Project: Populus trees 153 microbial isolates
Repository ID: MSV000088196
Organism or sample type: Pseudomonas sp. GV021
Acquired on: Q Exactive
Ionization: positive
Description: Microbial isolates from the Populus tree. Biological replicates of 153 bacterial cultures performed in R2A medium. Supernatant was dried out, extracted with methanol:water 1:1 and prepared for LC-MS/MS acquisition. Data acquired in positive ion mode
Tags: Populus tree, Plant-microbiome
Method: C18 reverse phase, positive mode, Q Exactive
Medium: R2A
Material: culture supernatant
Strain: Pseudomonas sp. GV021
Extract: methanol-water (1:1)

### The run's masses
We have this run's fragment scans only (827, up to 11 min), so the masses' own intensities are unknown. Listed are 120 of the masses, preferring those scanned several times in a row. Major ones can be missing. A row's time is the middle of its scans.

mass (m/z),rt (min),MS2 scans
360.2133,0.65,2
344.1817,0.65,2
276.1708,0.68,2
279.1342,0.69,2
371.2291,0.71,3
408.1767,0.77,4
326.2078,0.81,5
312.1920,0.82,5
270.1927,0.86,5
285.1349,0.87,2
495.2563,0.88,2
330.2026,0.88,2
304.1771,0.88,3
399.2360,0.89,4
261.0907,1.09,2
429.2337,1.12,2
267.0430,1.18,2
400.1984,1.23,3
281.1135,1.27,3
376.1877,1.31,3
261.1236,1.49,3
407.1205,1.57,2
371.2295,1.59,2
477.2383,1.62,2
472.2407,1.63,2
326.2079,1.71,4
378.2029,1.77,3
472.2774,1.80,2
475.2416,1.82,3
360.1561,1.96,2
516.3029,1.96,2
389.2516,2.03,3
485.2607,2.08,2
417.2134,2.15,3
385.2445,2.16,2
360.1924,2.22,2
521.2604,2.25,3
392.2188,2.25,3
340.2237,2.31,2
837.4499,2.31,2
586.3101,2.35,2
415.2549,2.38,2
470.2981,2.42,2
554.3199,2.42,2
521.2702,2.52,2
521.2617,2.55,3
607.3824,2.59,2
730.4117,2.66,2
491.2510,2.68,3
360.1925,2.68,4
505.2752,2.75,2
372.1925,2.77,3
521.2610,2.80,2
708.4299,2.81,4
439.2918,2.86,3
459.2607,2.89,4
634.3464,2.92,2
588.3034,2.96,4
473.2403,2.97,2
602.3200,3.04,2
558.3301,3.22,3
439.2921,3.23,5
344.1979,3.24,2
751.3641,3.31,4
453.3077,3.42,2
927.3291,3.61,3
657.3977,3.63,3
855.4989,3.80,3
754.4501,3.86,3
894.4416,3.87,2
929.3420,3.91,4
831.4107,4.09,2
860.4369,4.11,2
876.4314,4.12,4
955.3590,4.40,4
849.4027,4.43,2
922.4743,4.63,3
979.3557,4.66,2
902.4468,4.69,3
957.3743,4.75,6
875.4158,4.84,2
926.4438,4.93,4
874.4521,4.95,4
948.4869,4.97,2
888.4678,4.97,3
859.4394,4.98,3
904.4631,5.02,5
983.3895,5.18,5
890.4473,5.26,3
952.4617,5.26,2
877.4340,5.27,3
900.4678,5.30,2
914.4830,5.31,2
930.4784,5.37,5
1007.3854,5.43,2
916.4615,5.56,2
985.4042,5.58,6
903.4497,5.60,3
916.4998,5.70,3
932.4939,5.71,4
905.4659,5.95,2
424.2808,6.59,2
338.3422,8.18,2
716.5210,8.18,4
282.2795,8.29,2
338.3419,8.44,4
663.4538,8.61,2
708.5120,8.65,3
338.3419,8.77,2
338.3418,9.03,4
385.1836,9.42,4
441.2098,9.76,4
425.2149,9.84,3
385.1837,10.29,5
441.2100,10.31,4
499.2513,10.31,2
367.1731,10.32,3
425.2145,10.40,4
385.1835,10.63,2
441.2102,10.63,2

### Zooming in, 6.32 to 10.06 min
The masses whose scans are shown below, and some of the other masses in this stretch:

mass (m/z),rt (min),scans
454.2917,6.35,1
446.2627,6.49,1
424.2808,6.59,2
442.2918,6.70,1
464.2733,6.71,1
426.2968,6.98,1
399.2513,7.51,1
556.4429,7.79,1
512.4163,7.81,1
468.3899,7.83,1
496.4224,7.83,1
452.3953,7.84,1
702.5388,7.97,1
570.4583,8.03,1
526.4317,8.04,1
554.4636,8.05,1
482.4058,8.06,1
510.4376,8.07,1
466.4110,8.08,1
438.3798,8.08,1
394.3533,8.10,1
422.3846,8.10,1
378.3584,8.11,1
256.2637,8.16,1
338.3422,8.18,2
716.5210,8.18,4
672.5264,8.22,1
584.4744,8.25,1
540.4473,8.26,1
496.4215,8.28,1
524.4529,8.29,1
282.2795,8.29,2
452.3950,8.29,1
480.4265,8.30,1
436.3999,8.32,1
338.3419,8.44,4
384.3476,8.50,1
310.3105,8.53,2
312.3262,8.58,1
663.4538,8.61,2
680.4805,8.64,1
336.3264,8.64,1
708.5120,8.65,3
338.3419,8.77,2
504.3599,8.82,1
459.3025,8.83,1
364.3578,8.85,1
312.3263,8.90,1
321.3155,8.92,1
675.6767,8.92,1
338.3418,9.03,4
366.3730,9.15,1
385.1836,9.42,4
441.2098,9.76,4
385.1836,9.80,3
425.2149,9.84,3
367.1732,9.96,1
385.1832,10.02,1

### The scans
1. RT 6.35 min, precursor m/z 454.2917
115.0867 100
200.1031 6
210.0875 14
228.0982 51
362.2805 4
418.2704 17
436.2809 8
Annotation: The ion is C23H40N3O6+. Class: Carboxylic acids and derivatives.
Assigned peaks: 436.2809: C23H38N3O5+ loss of H2O | 418.2704: C23H36N3O4+ loss of 2 H2O | 362.2805: C21H36N3O2+ loss of C2H4O4 | 228.0982: C9H14N3O4+ | 210.0875: C9H12N3O3+ | 200.1031: C8H14N3O3+ | 115.0867: C5H11N2O+

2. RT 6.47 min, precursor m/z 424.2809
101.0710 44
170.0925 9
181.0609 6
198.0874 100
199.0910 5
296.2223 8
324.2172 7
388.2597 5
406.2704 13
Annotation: The ion is C22H38N3O5+.
Assigned peaks: 406.2704: C22H36N3O4+ loss of H2O | 388.2597: C22H34N3O3+ loss of 2 H2O | 324.2172: C18H30NO4+ | 296.2223: C17H30NO3+ | 198.0874: C8H12N3O3+ | 181.0609: C8H9N2O3+ | 170.0925: C7H12N3O2+ | 101.0710: C4H9N2O+

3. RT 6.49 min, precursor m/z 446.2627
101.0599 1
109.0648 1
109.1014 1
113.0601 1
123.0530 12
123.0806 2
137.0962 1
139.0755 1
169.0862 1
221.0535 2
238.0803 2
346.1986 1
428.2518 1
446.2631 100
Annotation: Likely formula C22H37N3O5 ([M+Na]+, ion C22H37N3NaO5+). Class: Carboxylic acids and derivatives.
Assigned peaks: 446.2631: precursor | 428.2518: C22H35N3NaO4+ loss of H2O | 346.1986: C18H29NNaO4+ | 238.0803: C8H13N3NaO4+ | 221.0535: C8H10N2NaO4+ | 169.0862: C9H13O3+ | 139.0755: C8H11O2+ | 137.0962: C9H13O+ | 123.0806: C8H11O+ | 123.0530: C4H8N2NaO+ | 113.0601: C6H9O2+ | 109.1014: C8H13+ | 109.0648: C7H9O+ | 101.0599: C5H9O2+

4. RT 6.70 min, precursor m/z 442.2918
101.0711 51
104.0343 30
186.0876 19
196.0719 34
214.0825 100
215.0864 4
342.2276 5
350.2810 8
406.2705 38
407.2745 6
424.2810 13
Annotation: Likely formula C22H39N3O6 ([M+H]+, ion C22H40N3O6+). Class: Carboxylic acids and derivatives.
Possible structures for C22H39N3O6 [M+H]+ (probability): CCCCCCCCCCCCCC(=O)NC(C(=O)NC1CCNC1=O)C(O)C(=O)O (in silico): 0.14 | not listed: 0.86
Assigned peaks: 424.2810: C22H38N3O5+ loss of H2O | 406.2705: C22H36N3O4+ loss of 2 H2O | 350.2810: C20H36N3O2+ loss of C2H4O4 | 342.2276: C18H32NO5+ | 214.0825: C8H12N3O4+ | 196.0719: C8H10N3O3+ | 186.0876: C7H12N3O3+ | 104.0343: C3H6NO3+ | 101.0711: C4H9N2O+

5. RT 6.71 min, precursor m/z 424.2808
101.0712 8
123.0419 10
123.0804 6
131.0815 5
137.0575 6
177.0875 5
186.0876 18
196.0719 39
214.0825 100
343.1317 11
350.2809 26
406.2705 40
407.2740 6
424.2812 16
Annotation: Tentative composition C22H38N3O5+.
Assigned peaks: 424.2812: precursor | 406.2705: C22H36N3O4+ loss of H2O | 350.2809: C20H36N3O2+ loss of C2H2O3 | 214.0825: C8H12N3O4+ | 196.0719: C8H10N3O3+ | 186.0876: C7H12N3O3+ | 177.0875: C6H13N2O4+ | 131.0815: C5H11N2O2+ | 123.0804: C8H11O+ | 101.0712: C4H9N2O+

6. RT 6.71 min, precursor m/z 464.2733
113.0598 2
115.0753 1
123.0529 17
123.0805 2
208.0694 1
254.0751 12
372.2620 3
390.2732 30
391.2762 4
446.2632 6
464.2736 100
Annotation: Comes out with scan 4, and the two masses fit one molecule, C22H39N3O6, as [M+H]+ there and [M+Na]+ here. So this ion is probably C22H39N3NaO6+.
Assigned peaks: 464.2736: precursor | 446.2632: C22H37N3NaO5+ loss of H2O | 390.2732: C20H37N3NaO3+ loss of C2H2O3 | 372.2620: C20H35N3NaO2+ loss of C2H4O4 | 254.0751: C8H13N3NaO5+ | 208.0694: C7H11N3NaO3+ | 123.0805: C8H11O+ | 123.0529: C4H8N2NaO+ | 115.0753: C6H11O2+ | 113.0598: C6H9O2+

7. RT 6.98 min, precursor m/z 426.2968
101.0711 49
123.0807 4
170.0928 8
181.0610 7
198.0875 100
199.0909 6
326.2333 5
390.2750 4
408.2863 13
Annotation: The ion is C22H40N3O5+.
Assigned peaks: 408.2863: C22H38N3O4+ loss of H2O | 390.2750: C22H36N3O3+ loss of 2 H2O | 326.2333: C18H32NO4+ | 198.0875: C8H12N3O3+ | 181.0610: C8H9N2O3+ | 170.0928: C7H12N3O2+ | 123.0807: C8H11O+ | 101.0711: C4H9N2O+

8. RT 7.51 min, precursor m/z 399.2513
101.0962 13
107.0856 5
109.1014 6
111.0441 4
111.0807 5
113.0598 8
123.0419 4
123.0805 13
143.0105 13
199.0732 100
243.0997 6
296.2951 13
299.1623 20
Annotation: Likely Tri(butoxyethyl)phosphate, CCCCOCCOP(=O)(OCCOCCCC)OCCOCCCC (C18H39O7P, [M+H]+). Class: Organic phosphoric acids and derivatives.
Possible structures for C18H39O7P [M+H]+ (probability): Tri(butoxyethyl)phosphate, CCCCOCCOP(=O)(OCCOCCCC)OCCOCCCC: 0.90 | not listed: 0.10
Assigned peaks: 299.1623: C12H28O6P+ (*OP(=O)(OCCOCCCC)OCCOCCCC) | 243.0997: C8H20O6P+ | 199.0732: C6H16O5P+ | 143.0105: C2H8O5P+ | 123.0805: C8H11O+ | 113.0598: C6H9O2+ | 111.0807: C7H11O+ | 111.0441: C6H7O2+ | 109.1014: C8H13+ | 107.0856: C8H11+ | 101.0962: C6H13O+ (*CCOCCCC)

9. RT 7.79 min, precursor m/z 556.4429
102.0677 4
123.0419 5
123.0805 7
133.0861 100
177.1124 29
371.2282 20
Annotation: [M+NH4]+ of C28H58O9; a weak lead is Octaethylene glycol monododecyl ether, CCCCCCCCCCCCOCCOCCOCCOCCOCCOCCOCCOCCO or something close to it. Class: Organooxygen compounds.
Assigned peaks: 371.2282: C16H35O9+ | 177.1124: C8H17O4+ | 133.0861: C6H13O3+ | 123.0805: C8H11O+

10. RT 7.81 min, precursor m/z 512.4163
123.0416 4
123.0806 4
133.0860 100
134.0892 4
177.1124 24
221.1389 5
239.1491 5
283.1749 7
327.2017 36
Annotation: Likely formula C26H54O8 ([M+NH4]+, ion C26H58NO8+).
Possible structures for C26H54O8 [M+NH4]+ (probability): Dodecylheptaglycol, CCCCCCCCCCCCOCCOCCOCCOCCOCCOCCOCCO: 0.38 | CCCCCCCCCCC(C)OCCOCCOCCOCCOCCOCCOCCO (in silico): 0.04 | CCCCCCCC(CCCC)OCCOCCOCCOCCOCCOCCOCCO: 0.04 | not listed: 0.54
Assigned peaks: 327.2017: C14H31O8+ | 283.1749: C12H27O7+ | 239.1491: C10H23O6+ | 221.1389: C10H21O5+ | 177.1124: C8H17O4+ | 133.0860: C6H13O3+ | 123.0806: C8H11O+

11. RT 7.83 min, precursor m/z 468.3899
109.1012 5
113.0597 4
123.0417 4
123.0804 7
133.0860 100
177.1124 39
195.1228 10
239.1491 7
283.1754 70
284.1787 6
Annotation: Likely formula C24H50O7 ([M+NH4]+, ion C24H54NO7+). Class: Organooxygen compounds.
Assigned peaks: 283.1754: C12H27O7+ | 239.1491: C10H23O6+ | 195.1228: C8H19O5+ | 123.0804: C8H11O+ | 113.0597: C6H9O2+ | 109.1012: C8H13+

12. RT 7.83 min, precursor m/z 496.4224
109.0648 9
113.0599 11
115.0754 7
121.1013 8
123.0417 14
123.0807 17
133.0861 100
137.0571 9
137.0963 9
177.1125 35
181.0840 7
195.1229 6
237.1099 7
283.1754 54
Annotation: Likely formula C26H54O7 ([M+NH4]+, ion C26H58NO7+). Class: Organooxygen compounds.
Possible structures for C26H54O7 [M+NH4]+ (probability): 3,6,9,12,15,18-Hexaoxadotriacontan-1-ol, CCCCCCCCCCCCCCOCCOCCOCCOCCOCCOCCO: 0.43 | CCCCCCCCCCCCC(C)OCCOCCOCCOCCOCCOCCO (in silico): 0.07 | not listed: 0.50
Assigned peaks: 283.1754: C12H27O7+ | 195.1229: C8H19O5+ | 137.0963: C9H13O+ | 123.0807: C8H11O+ | 121.1013: C9H13+ | 115.0754: C6H11O2+ | 113.0599: C6H9O2+ | 109.0648: C7H9O+

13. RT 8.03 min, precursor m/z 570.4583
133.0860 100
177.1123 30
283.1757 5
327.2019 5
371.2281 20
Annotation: Likely formula C29H60O9 ([M+NH4]+, ion C29H64NO9+).
Possible structures for C29H60O9 [M+NH4]+ (probability): CCCCCCCCCCCC(C)OCCOCCOCCOCCOCCOCCOCCOCCO: 0.27 | CCCCCCCCCCCCCOCCOCCOCCOCCOCCOCCOCCOCCO: 0.18 | not listed: 0.55
Assigned peaks: 371.2281: C16H35O9+ | 327.2019: C14H31O8+ | 283.1757: C12H27O7+ | 177.1123: C8H17O4+ | 133.0860: C6H13O3+

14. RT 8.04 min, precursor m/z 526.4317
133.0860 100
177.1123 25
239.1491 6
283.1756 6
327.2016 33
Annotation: Likely formula C27H56O8 ([M+NH4]+, ion C27H60NO8+). Class: Organooxygen compounds.
Possible structures for C27H56O8 [M+NH4]+ (probability): CCCCCCCCCCCCCOCCOCCOCCOCCOCCOCCOCCO: 0.17 | CCCCCCCCCCCC(C)OCCOCCOCCOCCOCCOCCOCCO (in silico): 0.09 | not listed: 0.74
Assigned peaks: 327.2016: C14H31O8+ | 283.1756: C12H27O7+ | 239.1491: C10H23O6+

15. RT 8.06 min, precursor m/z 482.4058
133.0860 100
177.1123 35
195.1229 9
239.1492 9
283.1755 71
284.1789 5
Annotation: Likely formula C25H52O7 ([M+NH4]+, ion C25H56NO7+). Class: Organooxygen compounds.
Possible structures for C25H52O7 [M+NH4]+ (probability): CCCCCCCCCCCCCOCCOCCOCCOCCOCCOCCO: 0.24 | CCCCCCCCCCCC(C)OCCOCCOCCOCCOCCOCCO (in silico): 0.08 | not listed: 0.68
Assigned peaks: 283.1755: C12H27O7+ | 239.1492: C10H23O6+ | 195.1229: C8H19O5+

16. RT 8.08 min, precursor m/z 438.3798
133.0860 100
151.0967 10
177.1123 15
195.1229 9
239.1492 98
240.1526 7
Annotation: Likely formula C23H48O6 ([M+NH4]+, ion C23H52NO6+). Class: Organooxygen compounds.
Possible structures for C23H48O6 [M+NH4]+ (probability): 2-[2-[2-[2-(2-tridecoxyethoxy)ethoxy]ethoxy]ethoxy]ethanol, CCCCCCCCCCCCCOCCOCCOCCOCCOCCO: 0.13 | CCCCCCCCCCCC(C)OCCOCCOCCOCCOCCO (in silico): 0.12 | not listed: 0.75
Assigned peaks: 239.1492: C10H23O6+ | 195.1229: C8H19O5+ | 151.0967: C6H15O4+

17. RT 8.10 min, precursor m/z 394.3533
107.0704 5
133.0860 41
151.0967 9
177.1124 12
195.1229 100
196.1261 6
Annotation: Likely formula C21H44O5 ([M+NH4]+, ion C21H48NO5+). Class: Organooxygen compounds.
Possible structures for C21H44O5 [M+NH4]+ (probability): 2-[2-[2-(2-tridecoxyethoxy)ethoxy]ethoxy]ethanol, CCCCCCCCCCCCCOCCOCCOCCOCCO: 0.43 | 2-[2-[2-(2-tridecan-7-yloxyethoxy)ethoxy]ethoxy]ethanol, CCCCCCC(CCCCCC)OCCOCCOCCOCCO: 0.03 | CCCCCCCCCCCC(C)OCCOCCOCCOCCO (in silico): 0.03 | not listed: 0.51
Assigned peaks: 195.1229: C8H19O5+ | 151.0967: C6H15O4+ | 107.0704: C4H11O3+

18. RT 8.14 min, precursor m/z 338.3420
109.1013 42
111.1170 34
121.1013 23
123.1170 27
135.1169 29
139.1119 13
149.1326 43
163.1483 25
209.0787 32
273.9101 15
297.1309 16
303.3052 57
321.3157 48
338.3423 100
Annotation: Tentatively the lipid FA 22:1 amide (C22H43NO, [M+H]+).
Assigned peaks: 338.3423: precursor | 321.3157: C22H41O+ loss of NH3 | 303.3052: C22H39+ loss of H2O + NH3 | 163.1483: C12H19+ | 149.1326: C11H17+ | 139.1119: C9H15O+ | 135.1169: C10H15+ | 123.1170: C9H15+ | 121.1013: C9H13+ | 111.1170: C8H15+ | 109.1013: C8H13+

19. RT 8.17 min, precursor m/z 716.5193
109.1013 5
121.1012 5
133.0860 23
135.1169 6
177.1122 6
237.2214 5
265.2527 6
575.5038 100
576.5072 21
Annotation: Lipid: PE 34:2 (C39H74NO8P, [M+H]+).
Assigned peaks: 575.5038: C37H67O4+ | 265.2527: C18H33O+ | 237.2214: C16H29O+ | 135.1169: C10H15+ | 121.1012: C9H13+ | 109.1013: C8H13+

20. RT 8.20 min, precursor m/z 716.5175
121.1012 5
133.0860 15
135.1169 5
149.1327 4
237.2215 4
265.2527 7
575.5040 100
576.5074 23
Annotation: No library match. No confident formula. Low-mass fragments fit 133.0860 C6H13O3+, 121.1012 C9H13+. Often a marker: 133.0860 (polyethylene glycol unit); isomers are possible.

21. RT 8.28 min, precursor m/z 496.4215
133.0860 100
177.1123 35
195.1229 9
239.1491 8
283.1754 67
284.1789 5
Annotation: Likely formula C26H54O7 ([M+NH4]+, ion C26H58NO7+). Class: Organooxygen compounds.
Possible structures for C26H54O7 [M+NH4]+ (probability): 3,6,9,12,15,18-Hexaoxadotriacontan-1-ol, CCCCCCCCCCCCCCOCCOCCOCCOCCOCCOCCO: 0.43 | CCCCCCCCCCCCC(C)OCCOCCOCCOCCOCCOCCO (in silico): 0.07 | not listed: 0.50
Assigned peaks: 283.1754: C12H27O7+ | 239.1491: C10H23O6+ | 195.1229: C8H19O5+

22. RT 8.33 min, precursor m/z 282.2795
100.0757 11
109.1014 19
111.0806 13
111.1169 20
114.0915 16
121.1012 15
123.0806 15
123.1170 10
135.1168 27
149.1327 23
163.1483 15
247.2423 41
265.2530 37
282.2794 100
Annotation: Tentatively the lipid FA 18:1 amide (C18H35NO, [M+H]+).
Assigned peaks: 282.2794: precursor | 265.2530: C18H33O+ loss of NH3 | 247.2423: C18H31+ loss of H2O + NH3 | 149.1327: C11H17+ | 135.1168: C10H15+ | 123.1170: C9H15+ | 123.0806: C8H11O+ | 121.1012: C9H13+ | 114.0915: C6H12NO+ | 111.1169: C8H15+ | 111.0806: C7H11O+ | 109.1014: C8H13+ | 100.0757: C5H10NO+

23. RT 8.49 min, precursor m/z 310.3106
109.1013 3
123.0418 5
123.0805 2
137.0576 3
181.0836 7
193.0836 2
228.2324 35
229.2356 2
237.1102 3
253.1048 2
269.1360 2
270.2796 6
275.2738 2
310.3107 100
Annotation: Tentative composition C20H40NO+.
Assigned peaks: 310.3107: precursor | 275.2738: C20H35+ loss of H2O + NH3 | 270.2796: C17H36NO+ loss of C3H4 | 228.2324: C14H30NO+ loss of C6H10 | 123.0805: C8H11O+ | 109.1013: C8H13+

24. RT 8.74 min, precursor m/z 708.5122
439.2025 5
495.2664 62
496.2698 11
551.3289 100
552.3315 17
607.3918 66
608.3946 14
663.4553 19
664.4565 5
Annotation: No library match. Tentative formulas, best first: C44H71NO4P+ 0.13. Neutral losses: C2H7N to 663.4553.

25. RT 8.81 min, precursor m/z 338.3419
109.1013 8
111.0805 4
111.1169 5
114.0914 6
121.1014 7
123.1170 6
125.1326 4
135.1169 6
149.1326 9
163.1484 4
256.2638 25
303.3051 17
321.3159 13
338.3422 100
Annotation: Likely the lipid FA 22:1 amide (C22H43NO, [M+H]+).
Assigned peaks: 338.3422: precursor | 321.3159: C22H41O+ loss of NH3 | 303.3051: C22H39+ loss of H2O + NH3 | 256.2638: C16H34NO+ loss of C6H10 | 163.1484: C12H19+ | 149.1326: C11H17+ | 135.1169: C10H15+ | 125.1326: C9H17+ | 123.1170: C9H15+ | 121.1014: C9H13+ | 114.0914: C6H12NO+ | 111.1169: C8H15+ | 111.0805: C7H11O+ | 109.1013: C8H13+

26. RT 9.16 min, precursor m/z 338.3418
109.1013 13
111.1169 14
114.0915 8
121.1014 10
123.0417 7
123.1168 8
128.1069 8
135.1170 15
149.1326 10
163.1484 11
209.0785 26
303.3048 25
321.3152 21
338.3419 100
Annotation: Tentatively the lipid FA 22:1 amide (C22H43NO, [M+H]+).
Assigned peaks: 338.3419: precursor | 321.3152: C22H41O+ loss of NH3 | 303.3048: C22H39+ loss of H2O + NH3 | 163.1484: C12H19+ | 149.1326: C11H17+ | 135.1170: C10H15+ | 128.1069: C7H14NO+ | 123.1168: C9H15+ | 121.1014: C9H13+ | 114.0915: C6H12NO+ | 111.1169: C8H15+ | 109.1013: C8H13+

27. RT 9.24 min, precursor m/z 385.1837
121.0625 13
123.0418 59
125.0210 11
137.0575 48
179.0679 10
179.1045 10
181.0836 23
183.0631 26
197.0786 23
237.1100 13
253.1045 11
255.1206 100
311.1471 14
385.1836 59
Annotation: Tentative composition C17H30NaO8+.
Assigned peaks: 385.1836: precursor | 311.1471: C14H24NaO6+ loss of C3H6O2 | 255.1206: C11H20NaO5+ | 253.1045: C11H18NaO5+ | 237.1100: C11H18NaO4+ | 197.0786: C8H14NaO4+ | 183.0631: C7H12NaO4+ | 181.0836: C8H14NaO3+ | 179.1045: C9H16NaO2+ | 179.0679: C8H12NaO3+ | 137.0575: C6H10NaO2+ | 125.0210: C4H6NaO3+ | 123.0418: C5H8NaO2+ | 121.0625: C6H10NaO+

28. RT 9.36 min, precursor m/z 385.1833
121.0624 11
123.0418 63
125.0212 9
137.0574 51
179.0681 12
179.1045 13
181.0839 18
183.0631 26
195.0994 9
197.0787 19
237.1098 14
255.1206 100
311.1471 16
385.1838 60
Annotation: Tentative composition C17H30NaO8+.
Assigned peaks: 385.1838: precursor | 311.1471: C14H24NaO6+ loss of C3H6O2 | 255.1206: C11H20NaO5+ | 237.1098: C11H18NaO4+ | 197.0787: C8H14NaO4+ | 195.0994: C9H16NaO3+ | 183.0631: C7H12NaO4+ | 181.0839: C8H14NaO3+ | 179.1045: C9H16NaO2+ | 179.0681: C8H12NaO3+ | 137.0574: C6H10NaO2+ | 125.0212: C4H6NaO3+ | 123.0418: C5H8NaO2+ | 121.0624: C6H10NaO+

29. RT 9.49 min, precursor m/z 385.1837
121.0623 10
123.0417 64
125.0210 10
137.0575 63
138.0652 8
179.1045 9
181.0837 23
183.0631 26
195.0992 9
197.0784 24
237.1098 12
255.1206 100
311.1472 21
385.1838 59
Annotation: Tentative composition C17H30NaO8+.
Assigned peaks: 385.1838: precursor | 311.1472: C14H24NaO6+ loss of C3H6O2 | 255.1206: C11H20NaO5+ | 237.1098: C11H18NaO4+ | 197.0784: C8H14NaO4+ | 195.0992: C9H16NaO3+ | 183.0631: C7H12NaO4+ | 181.0837: C8H14NaO3+ | 179.1045: C9H16NaO2+ | 137.0575: C6H10NaO2+ | 125.0210: C4H6NaO3+ | 123.0417: C5H8NaO2+ | 121.0623: C6H10NaO+

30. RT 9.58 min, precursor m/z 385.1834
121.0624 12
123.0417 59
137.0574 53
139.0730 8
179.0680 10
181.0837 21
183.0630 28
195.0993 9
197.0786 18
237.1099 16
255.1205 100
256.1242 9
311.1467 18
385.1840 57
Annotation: Tentative composition C17H30NaO8+.
Assigned peaks: 385.1840: precursor | 311.1467: C14H24NaO6+ loss of C3H6O2 | 255.1205: C11H20NaO5+ | 237.1099: C11H18NaO4+ | 197.0786: C8H14NaO4+ | 195.0993: C9H16NaO3+ | 183.0630: C7H12NaO4+ | 181.0837: C8H14NaO3+ | 179.0680: C8H12NaO3+ | 139.0730: C6H12NaO2+ | 137.0574: C6H10NaO2+ | 123.0417: C5H8NaO2+ | 121.0624: C6H10NaO+

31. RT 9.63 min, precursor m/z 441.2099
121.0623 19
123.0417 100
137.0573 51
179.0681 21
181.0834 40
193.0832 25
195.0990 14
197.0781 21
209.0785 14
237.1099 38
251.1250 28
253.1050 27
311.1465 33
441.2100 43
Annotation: Likely formula C20H34O9 ([M+Na]+, ion C20H34NaO9+).
Assigned peaks: 441.2100: precursor | 311.1465: C14H24NaO6+ | 253.1050: C11H18NaO5+ | 251.1250: C12H20NaO4+ | 237.1099: C11H18NaO4+ | 209.0785: C9H14NaO4+ | 197.0781: C8H14NaO4+ | 195.0990: C9H16NaO3+ | 193.0832: C9H14NaO3+ | 181.0834: C8H14NaO3+ | 179.0681: C8H12NaO3+ | 137.0573: C6H10NaO2+ | 123.0417: C5H8NaO2+ | 121.0623: C6H10NaO+

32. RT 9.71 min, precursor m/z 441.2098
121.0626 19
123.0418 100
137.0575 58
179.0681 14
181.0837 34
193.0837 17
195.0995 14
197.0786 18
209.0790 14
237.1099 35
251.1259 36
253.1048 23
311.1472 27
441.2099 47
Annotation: Likely formula C20H34O9 ([M+Na]+, ion C20H34NaO9+).
Assigned peaks: 441.2099: precursor | 311.1472: C14H24NaO6+ | 253.1048: C11H18NaO5+ | 251.1259: C12H20NaO4+ | 237.1099: C11H18NaO4+ | 209.0790: C9H14NaO4+ | 197.0786: C8H14NaO4+ | 195.0995: C9H16NaO3+ | 193.0837: C9H14NaO3+ | 181.0837: C8H14NaO3+ | 179.0681: C8H12NaO3+ | 137.0575: C6H10NaO2+ | 123.0418: C5H8NaO2+ | 121.0626: C6H10NaO+

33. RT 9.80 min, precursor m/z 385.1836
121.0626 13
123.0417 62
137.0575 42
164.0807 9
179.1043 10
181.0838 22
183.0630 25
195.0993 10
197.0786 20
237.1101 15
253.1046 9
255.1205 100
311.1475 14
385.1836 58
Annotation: Tentative composition C17H30NaO8+.
Assigned peaks: 385.1836: precursor | 311.1475: C14H24NaO6+ loss of C3H6O2 | 255.1205: C11H20NaO5+ | 253.1046: C11H18NaO5+ | 237.1101: C11H18NaO4+ | 197.0786: C8H14NaO4+ | 195.0993: C9H16NaO3+ | 183.0630: C7H12NaO4+ | 181.0838: C8H14NaO3+ | 179.1043: C9H16NaO2+ | 137.0575: C6H10NaO2+ | 123.0417: C5H8NaO2+ | 121.0626: C6H10NaO+

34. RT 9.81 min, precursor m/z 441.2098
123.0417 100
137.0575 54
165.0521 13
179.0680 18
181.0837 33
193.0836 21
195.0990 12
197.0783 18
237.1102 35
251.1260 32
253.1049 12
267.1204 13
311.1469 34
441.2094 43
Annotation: Likely formula C20H34O9 ([M+Na]+, ion C20H34NaO9+).
Assigned peaks: 441.2094: precursor | 311.1469: C14H24NaO6+ | 267.1204: C12H20NaO5+ | 253.1049: C11H18NaO5+ | 251.1260: C12H20NaO4+ | 237.1102: C11H18NaO4+ | 197.0783: C8H14NaO4+ | 195.0990: C9H16NaO3+ | 193.0836: C9H14NaO3+ | 181.0837: C8H14NaO3+ | 179.0680: C8H12NaO3+ | 165.0521: C7H10NaO3+ | 137.0575: C6H10NaO2+ | 123.0417: C5H8NaO2+

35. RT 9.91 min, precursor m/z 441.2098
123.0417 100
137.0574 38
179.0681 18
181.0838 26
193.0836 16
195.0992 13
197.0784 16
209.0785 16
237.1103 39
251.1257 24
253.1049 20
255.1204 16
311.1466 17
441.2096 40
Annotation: Likely formula C20H34O9 ([M+Na]+, ion C20H34NaO9+).
Assigned peaks: 441.2096: precursor | 311.1466: C14H24NaO6+ | 255.1204: C11H20NaO5+ | 253.1049: C11H18NaO5+ | 251.1257: C12H20NaO4+ | 237.1103: C11H18NaO4+ | 209.0785: C9H14NaO4+ | 197.0784: C8H14NaO4+ | 195.0992: C9H16NaO3+ | 193.0836: C9H14NaO3+ | 181.0838: C8H14NaO3+ | 179.0681: C8H12NaO3+ | 137.0574: C6H10NaO2+ | 123.0417: C5H8NaO2+

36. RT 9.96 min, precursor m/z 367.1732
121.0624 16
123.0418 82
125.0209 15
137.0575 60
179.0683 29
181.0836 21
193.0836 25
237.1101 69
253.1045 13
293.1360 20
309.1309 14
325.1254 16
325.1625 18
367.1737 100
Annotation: Likely formula C17H28O7 ([M+Na]+, ion C17H28NaO7+).
Assigned peaks: 367.1737: precursor | 325.1625: C15H26NaO6+ loss of C2H2O | 325.1254: C14H22NaO7+ loss of C3H6 | 309.1309: C14H22NaO6+ loss of C3H6O | 293.1360: C14H22NaO5+ loss of C3H6O2 | 253.1045: C11H18NaO5+ | 237.1101: C11H18NaO4+ | 193.0836: C9H14NaO3+ | 181.0836: C8H14NaO3+ | 179.0683: C8H12NaO3+ | 137.0575: C6H10NaO2+ | 125.0209: C4H6NaO3+ | 123.0418: C5H8NaO2+ | 121.0624: C6H10NaO+

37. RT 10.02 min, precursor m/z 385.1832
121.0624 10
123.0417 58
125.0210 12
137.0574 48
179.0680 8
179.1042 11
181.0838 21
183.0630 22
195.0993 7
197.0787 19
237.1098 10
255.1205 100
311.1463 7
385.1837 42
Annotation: Tentative composition C17H30NaO8+.
Assigned peaks: 385.1837: precursor | 311.1463: C14H24NaO6+ loss of C3H6O2 | 255.1205: C11H20NaO5+ | 237.1098: C11H18NaO4+ | 197.0787: C8H14NaO4+ | 195.0993: C9H16NaO3+ | 183.0630: C7H12NaO4+ | 181.0838: C8H14NaO3+ | 179.1042: C9H16NaO2+ | 179.0680: C8H12NaO3+ | 137.0574: C6H10NaO2+ | 125.0210: C4H6NaO3+ | 123.0417: C5H8NaO2+ | 121.0624: C6H10NaO+

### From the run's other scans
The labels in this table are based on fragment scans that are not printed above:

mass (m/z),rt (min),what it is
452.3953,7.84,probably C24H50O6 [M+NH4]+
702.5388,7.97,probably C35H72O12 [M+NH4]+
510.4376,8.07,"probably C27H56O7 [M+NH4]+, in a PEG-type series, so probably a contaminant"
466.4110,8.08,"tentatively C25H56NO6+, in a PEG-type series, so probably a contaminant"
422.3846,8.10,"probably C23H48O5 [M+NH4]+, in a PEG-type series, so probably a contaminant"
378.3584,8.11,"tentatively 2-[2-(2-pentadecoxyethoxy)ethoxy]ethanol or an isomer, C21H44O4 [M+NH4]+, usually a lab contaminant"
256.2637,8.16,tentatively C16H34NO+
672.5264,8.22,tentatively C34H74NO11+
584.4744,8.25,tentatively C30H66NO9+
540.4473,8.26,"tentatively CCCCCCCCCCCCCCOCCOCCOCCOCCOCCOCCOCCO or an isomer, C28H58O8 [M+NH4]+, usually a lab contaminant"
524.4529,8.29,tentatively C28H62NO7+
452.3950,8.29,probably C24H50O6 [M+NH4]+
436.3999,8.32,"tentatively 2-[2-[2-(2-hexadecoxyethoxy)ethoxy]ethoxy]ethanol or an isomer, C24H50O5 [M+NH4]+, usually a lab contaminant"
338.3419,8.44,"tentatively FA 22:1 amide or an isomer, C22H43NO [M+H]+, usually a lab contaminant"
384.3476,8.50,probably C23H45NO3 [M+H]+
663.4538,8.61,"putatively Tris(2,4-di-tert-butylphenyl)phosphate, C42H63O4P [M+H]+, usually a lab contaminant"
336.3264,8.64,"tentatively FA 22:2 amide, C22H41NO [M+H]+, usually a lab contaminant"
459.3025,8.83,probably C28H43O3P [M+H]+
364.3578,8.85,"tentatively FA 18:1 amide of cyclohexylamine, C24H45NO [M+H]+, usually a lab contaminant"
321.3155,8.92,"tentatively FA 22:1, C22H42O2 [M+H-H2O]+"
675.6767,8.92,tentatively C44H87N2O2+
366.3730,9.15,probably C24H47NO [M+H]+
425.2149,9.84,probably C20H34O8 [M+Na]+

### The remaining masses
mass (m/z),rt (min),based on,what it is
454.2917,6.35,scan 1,C23H40N3O6+
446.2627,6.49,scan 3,probably C22H37N3O5 [M+Na]+
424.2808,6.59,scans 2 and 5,C22H38N3O5+
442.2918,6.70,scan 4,probably C22H39N3O6 [M+H]+
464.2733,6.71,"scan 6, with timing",probably [M+Na]+ of the molecule that gives 442.2918 (C22H39N3O6)
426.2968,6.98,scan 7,C22H40N3O5+
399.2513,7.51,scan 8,"likely Tri(butoxyethyl)phosphate, C18H39O7P [M+H]+, usually a lab contaminant"
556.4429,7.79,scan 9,"tentatively Octaethylene glycol monododecyl ether or an isomer, C28H58O9 [M+NH4]+, usually a lab contaminant"
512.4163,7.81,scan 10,probably C26H54O8 [M+NH4]+
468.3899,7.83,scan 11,probably C24H50O7 [M+NH4]+
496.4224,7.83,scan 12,probably C26H54O7 [M+NH4]+
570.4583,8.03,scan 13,"probably C29H60O9 [M+NH4]+, in a PEG-type series, so probably a contaminant"
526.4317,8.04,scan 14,"probably C27H56O8 [M+NH4]+, in a PEG-type series, so probably a contaminant"
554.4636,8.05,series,"probably an ethoxylated polymer, in a series with steps of C2H4O"
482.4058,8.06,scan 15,"probably C25H52O7 [M+NH4]+, in a PEG-type series, so probably a contaminant"
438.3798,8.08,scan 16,"probably C23H48O6 [M+NH4]+, in a PEG-type series, so probably a contaminant"
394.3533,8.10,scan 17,"probably C21H44O5 [M+NH4]+, in a PEG-type series, so probably a contaminant"
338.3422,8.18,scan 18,"tentatively FA 22:1 amide, C22H43NO [M+H]+, usually a lab contaminant"
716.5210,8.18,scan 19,"PE 34:2, C39H74NO8P [M+H]+"
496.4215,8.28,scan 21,probably C26H54O7 [M+NH4]+
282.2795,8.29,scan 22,"tentatively FA 18:1 amide, C18H35NO [M+H]+, usually a lab contaminant"
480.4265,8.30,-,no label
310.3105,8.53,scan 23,tentatively C20H40NO+
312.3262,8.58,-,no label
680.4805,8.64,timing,"probably [M+NH4]+ of the molecule that gives 663.4538 (putatively Tris(2,4-di-tert-butylphenyl)phosphate), usually a lab contaminant"
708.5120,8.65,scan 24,no label
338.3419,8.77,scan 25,"likely FA 22:1 amide, C22H43NO [M+H]+, usually a lab contaminant"
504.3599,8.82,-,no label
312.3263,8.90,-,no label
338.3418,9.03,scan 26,"tentatively FA 22:1 amide, C22H43NO [M+H]+, usually a lab contaminant"
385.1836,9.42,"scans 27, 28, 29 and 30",tentatively C17H30NaO8+
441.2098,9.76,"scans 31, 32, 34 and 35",probably C20H34O9 [M+Na]+
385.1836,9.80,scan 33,tentatively C17H30NaO8+
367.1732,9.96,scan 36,probably C17H28O7 [M+Na]+
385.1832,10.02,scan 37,tentatively C17H30NaO8+

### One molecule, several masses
- At 6.70 min, 2 masses probably come from one molecule, C22H39N3O6: 442.2918 [M+H]+ and 464.2733 [M+Na]+.
- At 8.61 min, 2 masses probably come from one molecule, putatively Tris(2,4-di-tert-butylphenyl)phosphate (C42H63O4P), usually a lab contaminant: 663.4538 [M+H]+ and 680.4805 [M+NH4]+.